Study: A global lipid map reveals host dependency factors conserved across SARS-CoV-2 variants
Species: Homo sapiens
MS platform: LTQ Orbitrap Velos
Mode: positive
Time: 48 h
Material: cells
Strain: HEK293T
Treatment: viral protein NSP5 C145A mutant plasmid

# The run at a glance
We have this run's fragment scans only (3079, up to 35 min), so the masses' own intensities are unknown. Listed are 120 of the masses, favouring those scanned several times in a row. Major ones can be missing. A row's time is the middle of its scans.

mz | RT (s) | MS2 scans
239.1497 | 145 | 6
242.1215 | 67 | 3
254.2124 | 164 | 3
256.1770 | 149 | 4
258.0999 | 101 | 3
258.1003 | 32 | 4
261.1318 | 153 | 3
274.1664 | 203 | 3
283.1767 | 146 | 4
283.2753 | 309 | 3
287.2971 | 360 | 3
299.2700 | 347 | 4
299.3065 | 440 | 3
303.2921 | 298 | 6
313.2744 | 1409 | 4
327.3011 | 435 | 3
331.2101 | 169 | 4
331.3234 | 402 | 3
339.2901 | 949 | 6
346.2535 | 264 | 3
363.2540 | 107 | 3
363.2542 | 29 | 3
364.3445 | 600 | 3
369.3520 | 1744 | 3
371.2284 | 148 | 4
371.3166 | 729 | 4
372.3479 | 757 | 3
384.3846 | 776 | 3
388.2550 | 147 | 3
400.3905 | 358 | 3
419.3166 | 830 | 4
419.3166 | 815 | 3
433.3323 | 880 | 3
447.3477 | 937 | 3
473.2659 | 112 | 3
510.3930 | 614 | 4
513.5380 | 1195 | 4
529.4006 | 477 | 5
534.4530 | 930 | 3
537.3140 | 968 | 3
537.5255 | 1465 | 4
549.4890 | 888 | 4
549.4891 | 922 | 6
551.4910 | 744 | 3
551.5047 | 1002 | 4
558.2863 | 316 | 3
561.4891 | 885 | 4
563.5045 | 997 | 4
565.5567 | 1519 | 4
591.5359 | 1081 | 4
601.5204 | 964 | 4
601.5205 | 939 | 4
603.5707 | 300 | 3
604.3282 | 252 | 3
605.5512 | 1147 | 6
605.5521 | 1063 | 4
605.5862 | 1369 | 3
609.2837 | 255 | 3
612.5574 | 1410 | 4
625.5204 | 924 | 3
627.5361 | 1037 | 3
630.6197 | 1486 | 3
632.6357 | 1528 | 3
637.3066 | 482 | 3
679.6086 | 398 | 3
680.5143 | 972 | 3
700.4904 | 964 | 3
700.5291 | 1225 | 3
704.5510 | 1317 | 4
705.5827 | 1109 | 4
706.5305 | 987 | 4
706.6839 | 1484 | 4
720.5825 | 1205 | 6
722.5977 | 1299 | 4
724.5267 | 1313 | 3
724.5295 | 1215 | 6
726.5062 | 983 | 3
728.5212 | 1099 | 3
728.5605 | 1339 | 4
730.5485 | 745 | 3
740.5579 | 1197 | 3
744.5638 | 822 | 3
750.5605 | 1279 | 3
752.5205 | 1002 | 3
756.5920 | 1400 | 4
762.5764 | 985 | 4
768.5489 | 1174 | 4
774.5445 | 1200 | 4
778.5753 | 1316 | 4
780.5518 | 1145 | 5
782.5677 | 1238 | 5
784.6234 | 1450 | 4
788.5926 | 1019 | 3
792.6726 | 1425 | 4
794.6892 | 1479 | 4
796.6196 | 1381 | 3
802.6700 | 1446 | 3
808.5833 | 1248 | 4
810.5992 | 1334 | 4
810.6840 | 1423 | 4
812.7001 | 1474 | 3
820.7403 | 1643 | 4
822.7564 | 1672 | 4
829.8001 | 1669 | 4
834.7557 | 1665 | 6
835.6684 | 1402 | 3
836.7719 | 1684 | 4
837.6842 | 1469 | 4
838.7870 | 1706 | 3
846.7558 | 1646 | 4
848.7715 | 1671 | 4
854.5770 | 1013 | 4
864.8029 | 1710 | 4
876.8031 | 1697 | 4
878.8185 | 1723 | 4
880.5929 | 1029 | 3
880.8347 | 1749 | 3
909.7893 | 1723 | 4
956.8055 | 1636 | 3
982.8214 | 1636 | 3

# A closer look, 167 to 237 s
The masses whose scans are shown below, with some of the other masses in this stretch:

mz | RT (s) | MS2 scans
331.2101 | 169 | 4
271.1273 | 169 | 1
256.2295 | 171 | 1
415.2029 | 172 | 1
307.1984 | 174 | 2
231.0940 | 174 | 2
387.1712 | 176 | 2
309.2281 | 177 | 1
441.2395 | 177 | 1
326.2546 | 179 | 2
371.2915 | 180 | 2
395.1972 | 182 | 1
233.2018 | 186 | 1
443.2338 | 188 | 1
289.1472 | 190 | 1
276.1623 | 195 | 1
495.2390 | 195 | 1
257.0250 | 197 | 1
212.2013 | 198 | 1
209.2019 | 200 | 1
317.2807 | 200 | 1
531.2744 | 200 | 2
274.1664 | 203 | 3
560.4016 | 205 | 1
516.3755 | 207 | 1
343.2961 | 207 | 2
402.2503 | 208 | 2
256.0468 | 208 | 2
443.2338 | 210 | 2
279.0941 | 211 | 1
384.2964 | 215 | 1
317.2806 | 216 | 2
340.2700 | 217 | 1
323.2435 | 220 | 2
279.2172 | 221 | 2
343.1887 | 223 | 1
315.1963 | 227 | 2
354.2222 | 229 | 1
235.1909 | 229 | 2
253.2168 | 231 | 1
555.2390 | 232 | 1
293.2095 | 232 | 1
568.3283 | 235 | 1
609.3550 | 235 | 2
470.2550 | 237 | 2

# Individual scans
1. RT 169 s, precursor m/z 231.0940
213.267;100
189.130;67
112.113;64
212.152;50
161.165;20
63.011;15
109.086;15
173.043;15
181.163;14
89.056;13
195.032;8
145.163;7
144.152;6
Unassigned.

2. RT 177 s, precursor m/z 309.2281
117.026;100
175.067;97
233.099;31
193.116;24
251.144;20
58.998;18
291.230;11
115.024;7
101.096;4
Composition C15H33O6+; not identified further. This scan alone may not settle the call. Much of the strong signal is not assigned to this ion.

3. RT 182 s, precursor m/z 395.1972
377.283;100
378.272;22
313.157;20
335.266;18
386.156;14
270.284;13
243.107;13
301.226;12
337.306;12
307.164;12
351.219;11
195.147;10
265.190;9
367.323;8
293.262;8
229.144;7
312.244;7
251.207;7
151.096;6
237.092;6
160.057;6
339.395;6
Composition C23H27N2O4+; not identified further. This scan alone may not settle the call. Much of the strong signal is not assigned to this ion.

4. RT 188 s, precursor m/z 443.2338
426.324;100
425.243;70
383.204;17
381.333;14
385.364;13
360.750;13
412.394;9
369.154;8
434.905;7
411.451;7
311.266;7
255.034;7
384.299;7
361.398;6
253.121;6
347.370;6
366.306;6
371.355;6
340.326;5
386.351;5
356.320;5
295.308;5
Ion formula probably C28H31N2O3+. Much of the strong signal is not assigned to this ion.

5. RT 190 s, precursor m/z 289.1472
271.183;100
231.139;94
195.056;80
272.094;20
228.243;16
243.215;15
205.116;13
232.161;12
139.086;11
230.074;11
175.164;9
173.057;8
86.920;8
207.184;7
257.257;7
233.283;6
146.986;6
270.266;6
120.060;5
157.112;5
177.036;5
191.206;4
Neutral losses: C3H9N to 230.074.

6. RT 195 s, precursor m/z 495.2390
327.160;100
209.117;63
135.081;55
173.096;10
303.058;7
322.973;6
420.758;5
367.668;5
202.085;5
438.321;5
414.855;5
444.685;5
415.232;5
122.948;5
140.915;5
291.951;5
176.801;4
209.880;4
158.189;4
Tentative formulas, best first: C29H35O7+ 0.66. Assuming C29H35O7+: assigned product ions: 327.160 C20H23O4+, 209.117 C12H17O3+, 173.096 C12H13O+, 135.081 C9H11O+.

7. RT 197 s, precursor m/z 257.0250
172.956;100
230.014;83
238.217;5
Ion C11H11Cl2N2O+, likely [M+H]+ of C11H10Cl2N2O; structure open. This scan alone may not settle the call. Estimated probability 0.82.
Annotated peaks: 230.014 = C10H10Cl2NO+ loss of HCN | 172.956 = C7H3Cl2O+ loss of C4H8N2

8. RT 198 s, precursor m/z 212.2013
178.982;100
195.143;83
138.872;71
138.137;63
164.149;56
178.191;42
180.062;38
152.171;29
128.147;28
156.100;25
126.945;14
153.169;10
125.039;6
Ion formula probably C13H26NO+. Much of the strong signal is not assigned to this ion.

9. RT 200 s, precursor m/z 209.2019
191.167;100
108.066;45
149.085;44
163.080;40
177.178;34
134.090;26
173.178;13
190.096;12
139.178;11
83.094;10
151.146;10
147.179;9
Ion formula probably C13H25N2+. This scan alone may not settle the call. Much of the strong signal is not assigned to this ion.

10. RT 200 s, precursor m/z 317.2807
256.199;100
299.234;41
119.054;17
Composition C17H37N2O3+; not identified further. This scan alone may not settle the call. Much of the strong signal is not assigned to this ion.

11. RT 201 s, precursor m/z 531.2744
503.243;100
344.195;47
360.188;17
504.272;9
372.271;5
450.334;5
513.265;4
[M+H]+ of C30H30N10, probably Tris(benzyltriazolylmethyl)amine, c1ccc(Cn2cc(CN(Cc3cn(Cc4ccccc4)nn3)Cc3cn(Cc4ccccc4)nn3)nn2)cc1. This scan alone may not settle the call. Estimated probability 0.73.
Annotated peaks: 503.243 = C28H27N10+ loss of C2H4
Structure candidates for C30H30N10 [M+H]+, most likely first: Tris(benzyltriazolylmethyl)amine, c1ccc(Cn2cc(CN(Cc3cn(Cc4ccccc4)nn3)Cc3cn(Cc4ccccc4)nn3)nn2)cc1, p=0.73 | c1ccc(Cc2n[nH]nc2CN(Cc2n[nH]nc2Cc2ccccc2)Cc2n[nH]nc2Cc2ccccc2)cc1, p=0.04 | something else, p=0.23

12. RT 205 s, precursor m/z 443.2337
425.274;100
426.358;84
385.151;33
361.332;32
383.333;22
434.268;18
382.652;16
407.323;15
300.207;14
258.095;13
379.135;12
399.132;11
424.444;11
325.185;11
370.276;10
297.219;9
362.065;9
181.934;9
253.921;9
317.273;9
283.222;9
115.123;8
Ion formula probably C28H31N2O3+. Much of the strong signal is not assigned to this ion.

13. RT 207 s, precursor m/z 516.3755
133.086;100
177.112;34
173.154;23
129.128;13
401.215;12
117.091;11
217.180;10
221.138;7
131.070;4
Tentatively CCCCCCOCCOCCOCCOCCOCCOCCOCCOCCOCCO (C24H50O10, [M+NH4]+). Estimated probability 0.61. Likely class: Organooxygen compounds.
Annotated peaks: 221.138 = C10H21O5+ | 217.180 = C12H25O3+ | 177.112 = C8H17O4+ | 173.154 = C10H21O2+ | 133.086 = C6H13O3+ | 131.070 = C6H11O3+ | 129.128 = C8H17O+ | 117.091 = C6H13O2+
Structure candidates for C24H50O10 [M+NH4]+, most likely first: CCCCCCOCCOCCOCCOCCOCCOCCOCCOCCOCCO, p=0.61 | CCC(C)CCOCCOCCOCCOCCOCCOCCOCCOCCOCCO (in silico), p=0.03 | something else, p=0.36

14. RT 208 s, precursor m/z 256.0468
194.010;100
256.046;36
Ion C11H14NO2S2+, likely [M+H]+ of C11H13NO2S2; structure open. Estimated probability 0.99.
Annotated peaks: 256.046 = C11H14NO2S2+ (precursor) | 194.010 = C9H8NS2+ loss of C2H6O2
Structure candidates for C11H13NO2S2 [M+H]+, most likely first: 2-[2-(1,3-benzothiazol-2-ylsulfanyl)ethoxy]ethanol, OCCOCCSc1nc2ccccc2s1, p=0.48 | something else, p=0.52

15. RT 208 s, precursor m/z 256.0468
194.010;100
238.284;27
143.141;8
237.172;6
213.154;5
Ion C11H14NO2S2+, likely [M+H]+ of C11H13NO2S2; structure open. This scan alone may not settle the call. Estimated probability 0.92.
Annotated peaks: 194.010 = C9H8NS2+ loss of C2H6O2
Structure candidates for C11H13NO2S2 [M+H]+, most likely first: 2-[2-(1,3-benzothiazol-2-ylsulfanyl)ethoxy]ethanol, OCCOCCSc1nc2ccccc2s1, p=0.43 | something else, p=0.57

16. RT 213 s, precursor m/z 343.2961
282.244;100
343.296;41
Ion formula probably C19H39N2O3+. Estimated probability 0.78.
Annotated peaks: 343.296 = C19H39N2O3+ (precursor) | 282.244 = C17H32NO2+ loss of C2H7NO
Structure candidates for C19H38N2O3 [M+H]+, most likely first: Lauramidopropyl betaine, CCCCCCCCCCCC(=O)NCCC[N+](C)(C)CC(=O)[O-], p=0.10 | something else, p=0.90

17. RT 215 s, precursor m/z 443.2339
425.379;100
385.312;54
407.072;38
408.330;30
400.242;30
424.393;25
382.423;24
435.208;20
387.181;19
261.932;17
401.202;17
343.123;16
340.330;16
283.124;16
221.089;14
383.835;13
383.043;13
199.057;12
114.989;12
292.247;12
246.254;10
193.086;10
Ion formula probably C28H31N2O3+. Much of the strong signal is not assigned to this ion.

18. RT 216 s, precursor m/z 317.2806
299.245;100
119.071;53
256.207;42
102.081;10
Composition C17H37N2O3+; not identified further. This scan alone may not settle the call.

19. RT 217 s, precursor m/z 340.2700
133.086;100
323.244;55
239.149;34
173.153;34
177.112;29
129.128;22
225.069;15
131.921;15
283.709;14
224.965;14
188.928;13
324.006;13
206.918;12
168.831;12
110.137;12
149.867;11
Ion C16H38NO6+, likely [M+NH4]+ of C16H34O6; structure open. Estimated probability 0.93. Likely class: Organooxygen compounds.
Annotated peaks: 323.244 = C16H35O6+ loss of NH3 | 239.149 = C10H23O6+ | 177.112 = C8H17O4+ | 173.153 = C10H21O2+ | 133.086 = C6H13O3+ | 129.128 = C8H17O+
Structure candidates for C16H34O6 [M+NH4]+, most likely first: 2-[2-[2-[2-(2-hexoxyethoxy)ethoxy]ethoxy]ethoxy]ethanol, CCCCCCOCCOCCOCCOCCOCCO, p=0.35 | CCC(C)CCOCCOCCOCCOCCOCCO, p=0.25 | CC(C)CCCOCCOCCOCCOCCOCCO, p=0.09 | something else, p=0.31

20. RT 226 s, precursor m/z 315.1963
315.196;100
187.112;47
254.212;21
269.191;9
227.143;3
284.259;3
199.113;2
[M+H]+ of C20H26O3, probably CC(C)c1ccc2c(c1)C(=O)CC1C(C)(C(=O)O)CCCC21C. Estimated probability 0.71. Likely class: Prenol lipids.
Annotated peaks: 315.196 = C20H27O3+ (precursor) | 269.191 = C19H25O+ loss of CH2O2 | 227.143 = C16H19O+ loss of C4H8O2 | 199.113 = C14H15O+ | 187.112 = C13H15O+
Structure candidates for C20H26O3 [M+H]+, most likely first: CC(C)c1ccc2c(c1)C(=O)CC1C(C)(C(=O)O)CCCC21C, p=0.71 | CC(C)c1ccc2c(c1)CC(=O)C1C(C)(C(=O)O)CCCC21C, p=0.06 | CC(C)c1ccc2c(c1)C(=O)CC1C(C)(OC=O)CCCC21C, p=0.04 | CC(C)c1ccc2c(c1)C(=O)CC1(C)C(C(=O)O)CCCC21C, p=0.03 | something else, p=0.16

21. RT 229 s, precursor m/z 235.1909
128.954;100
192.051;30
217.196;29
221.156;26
Ion formula probably C12H27O4+. This scan alone may not settle the call.

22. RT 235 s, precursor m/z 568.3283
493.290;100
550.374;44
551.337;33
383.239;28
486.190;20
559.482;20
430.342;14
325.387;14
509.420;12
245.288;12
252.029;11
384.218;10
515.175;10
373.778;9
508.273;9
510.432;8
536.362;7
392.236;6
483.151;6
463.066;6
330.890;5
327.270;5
Ion formula probably C33H46NO7+. Much of the strong signal is not assigned to this ion.

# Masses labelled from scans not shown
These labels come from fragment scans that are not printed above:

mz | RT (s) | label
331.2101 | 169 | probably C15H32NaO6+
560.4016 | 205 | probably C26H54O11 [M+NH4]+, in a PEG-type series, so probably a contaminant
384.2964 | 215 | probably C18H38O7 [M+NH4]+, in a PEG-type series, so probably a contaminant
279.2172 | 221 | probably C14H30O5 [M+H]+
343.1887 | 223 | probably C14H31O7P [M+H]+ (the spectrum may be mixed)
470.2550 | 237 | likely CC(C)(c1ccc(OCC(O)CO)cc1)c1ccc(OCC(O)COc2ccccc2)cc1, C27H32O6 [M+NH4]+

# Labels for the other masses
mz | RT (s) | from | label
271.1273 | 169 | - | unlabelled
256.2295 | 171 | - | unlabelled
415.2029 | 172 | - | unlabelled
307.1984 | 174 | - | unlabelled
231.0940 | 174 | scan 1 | unlabelled
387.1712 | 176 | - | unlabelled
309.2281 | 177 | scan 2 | probably C15H33O6+ (the spectrum may be mixed)
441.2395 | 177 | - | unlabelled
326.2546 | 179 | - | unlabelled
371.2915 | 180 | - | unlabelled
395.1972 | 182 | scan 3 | probably C23H27N2O4+ (the spectrum may be mixed)
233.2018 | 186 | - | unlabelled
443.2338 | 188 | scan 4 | tentatively C28H31N2O3+ (the spectrum may be mixed)
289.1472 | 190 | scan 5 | unlabelled
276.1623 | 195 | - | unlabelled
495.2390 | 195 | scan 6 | unlabelled
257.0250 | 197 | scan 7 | probably C11H10Cl2N2O [M+H]+
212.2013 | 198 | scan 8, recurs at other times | tentatively C13H26NO+ (the spectrum may be mixed) (perhaps background, or a peak's tail)
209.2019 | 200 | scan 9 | tentatively C13H25N2+ (the spectrum may be mixed)
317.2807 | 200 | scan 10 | probably C17H37N2O3+ (the spectrum may be mixed)
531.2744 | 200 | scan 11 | likely Tris(benzyltriazolylmethyl)amine, C30H30N10 [M+H]+, usually a lab contaminant
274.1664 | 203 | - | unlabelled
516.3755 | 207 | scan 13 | tentatively CCCCCCOCCOCCOCCOCCOCCOCCOCCOCCOCCO, C24H50O10 [M+NH4]+, usually a lab contaminant
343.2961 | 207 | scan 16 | tentatively C19H39N2O3+
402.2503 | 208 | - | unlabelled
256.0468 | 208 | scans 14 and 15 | probably C11H13NO2S2 [M+H]+
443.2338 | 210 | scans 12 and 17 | tentatively C28H31N2O3+ (the spectrum may be mixed)
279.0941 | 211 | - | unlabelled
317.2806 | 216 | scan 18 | probably C17H37N2O3+
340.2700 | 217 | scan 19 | probably C16H34O6 [M+NH4]+, in a PEG-type series, so probably a contaminant
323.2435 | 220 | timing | probably [M+H]+ of the molecule that gives 340.2700 (C16H34O6), in a PEG-type series, so probably a contaminant
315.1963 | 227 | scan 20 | likely CC(C)c1ccc2c(c1)C(=O)CC1C(C)(C(=O)O)CCCC21C, C20H26O3 [M+H]+
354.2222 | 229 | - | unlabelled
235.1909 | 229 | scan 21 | tentatively C12H27O4+
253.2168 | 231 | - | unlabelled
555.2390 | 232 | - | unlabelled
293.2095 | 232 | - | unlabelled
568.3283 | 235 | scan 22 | tentatively C33H46NO7+ (the spectrum may be mixed)
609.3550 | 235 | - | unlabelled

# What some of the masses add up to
- At 217 s, 2 masses probably come from one molecule, C16H34O6, in a PEG-type series, so probably a contaminant: 340.2700 [M+NH4]+ and 323.2435 [M+H]+.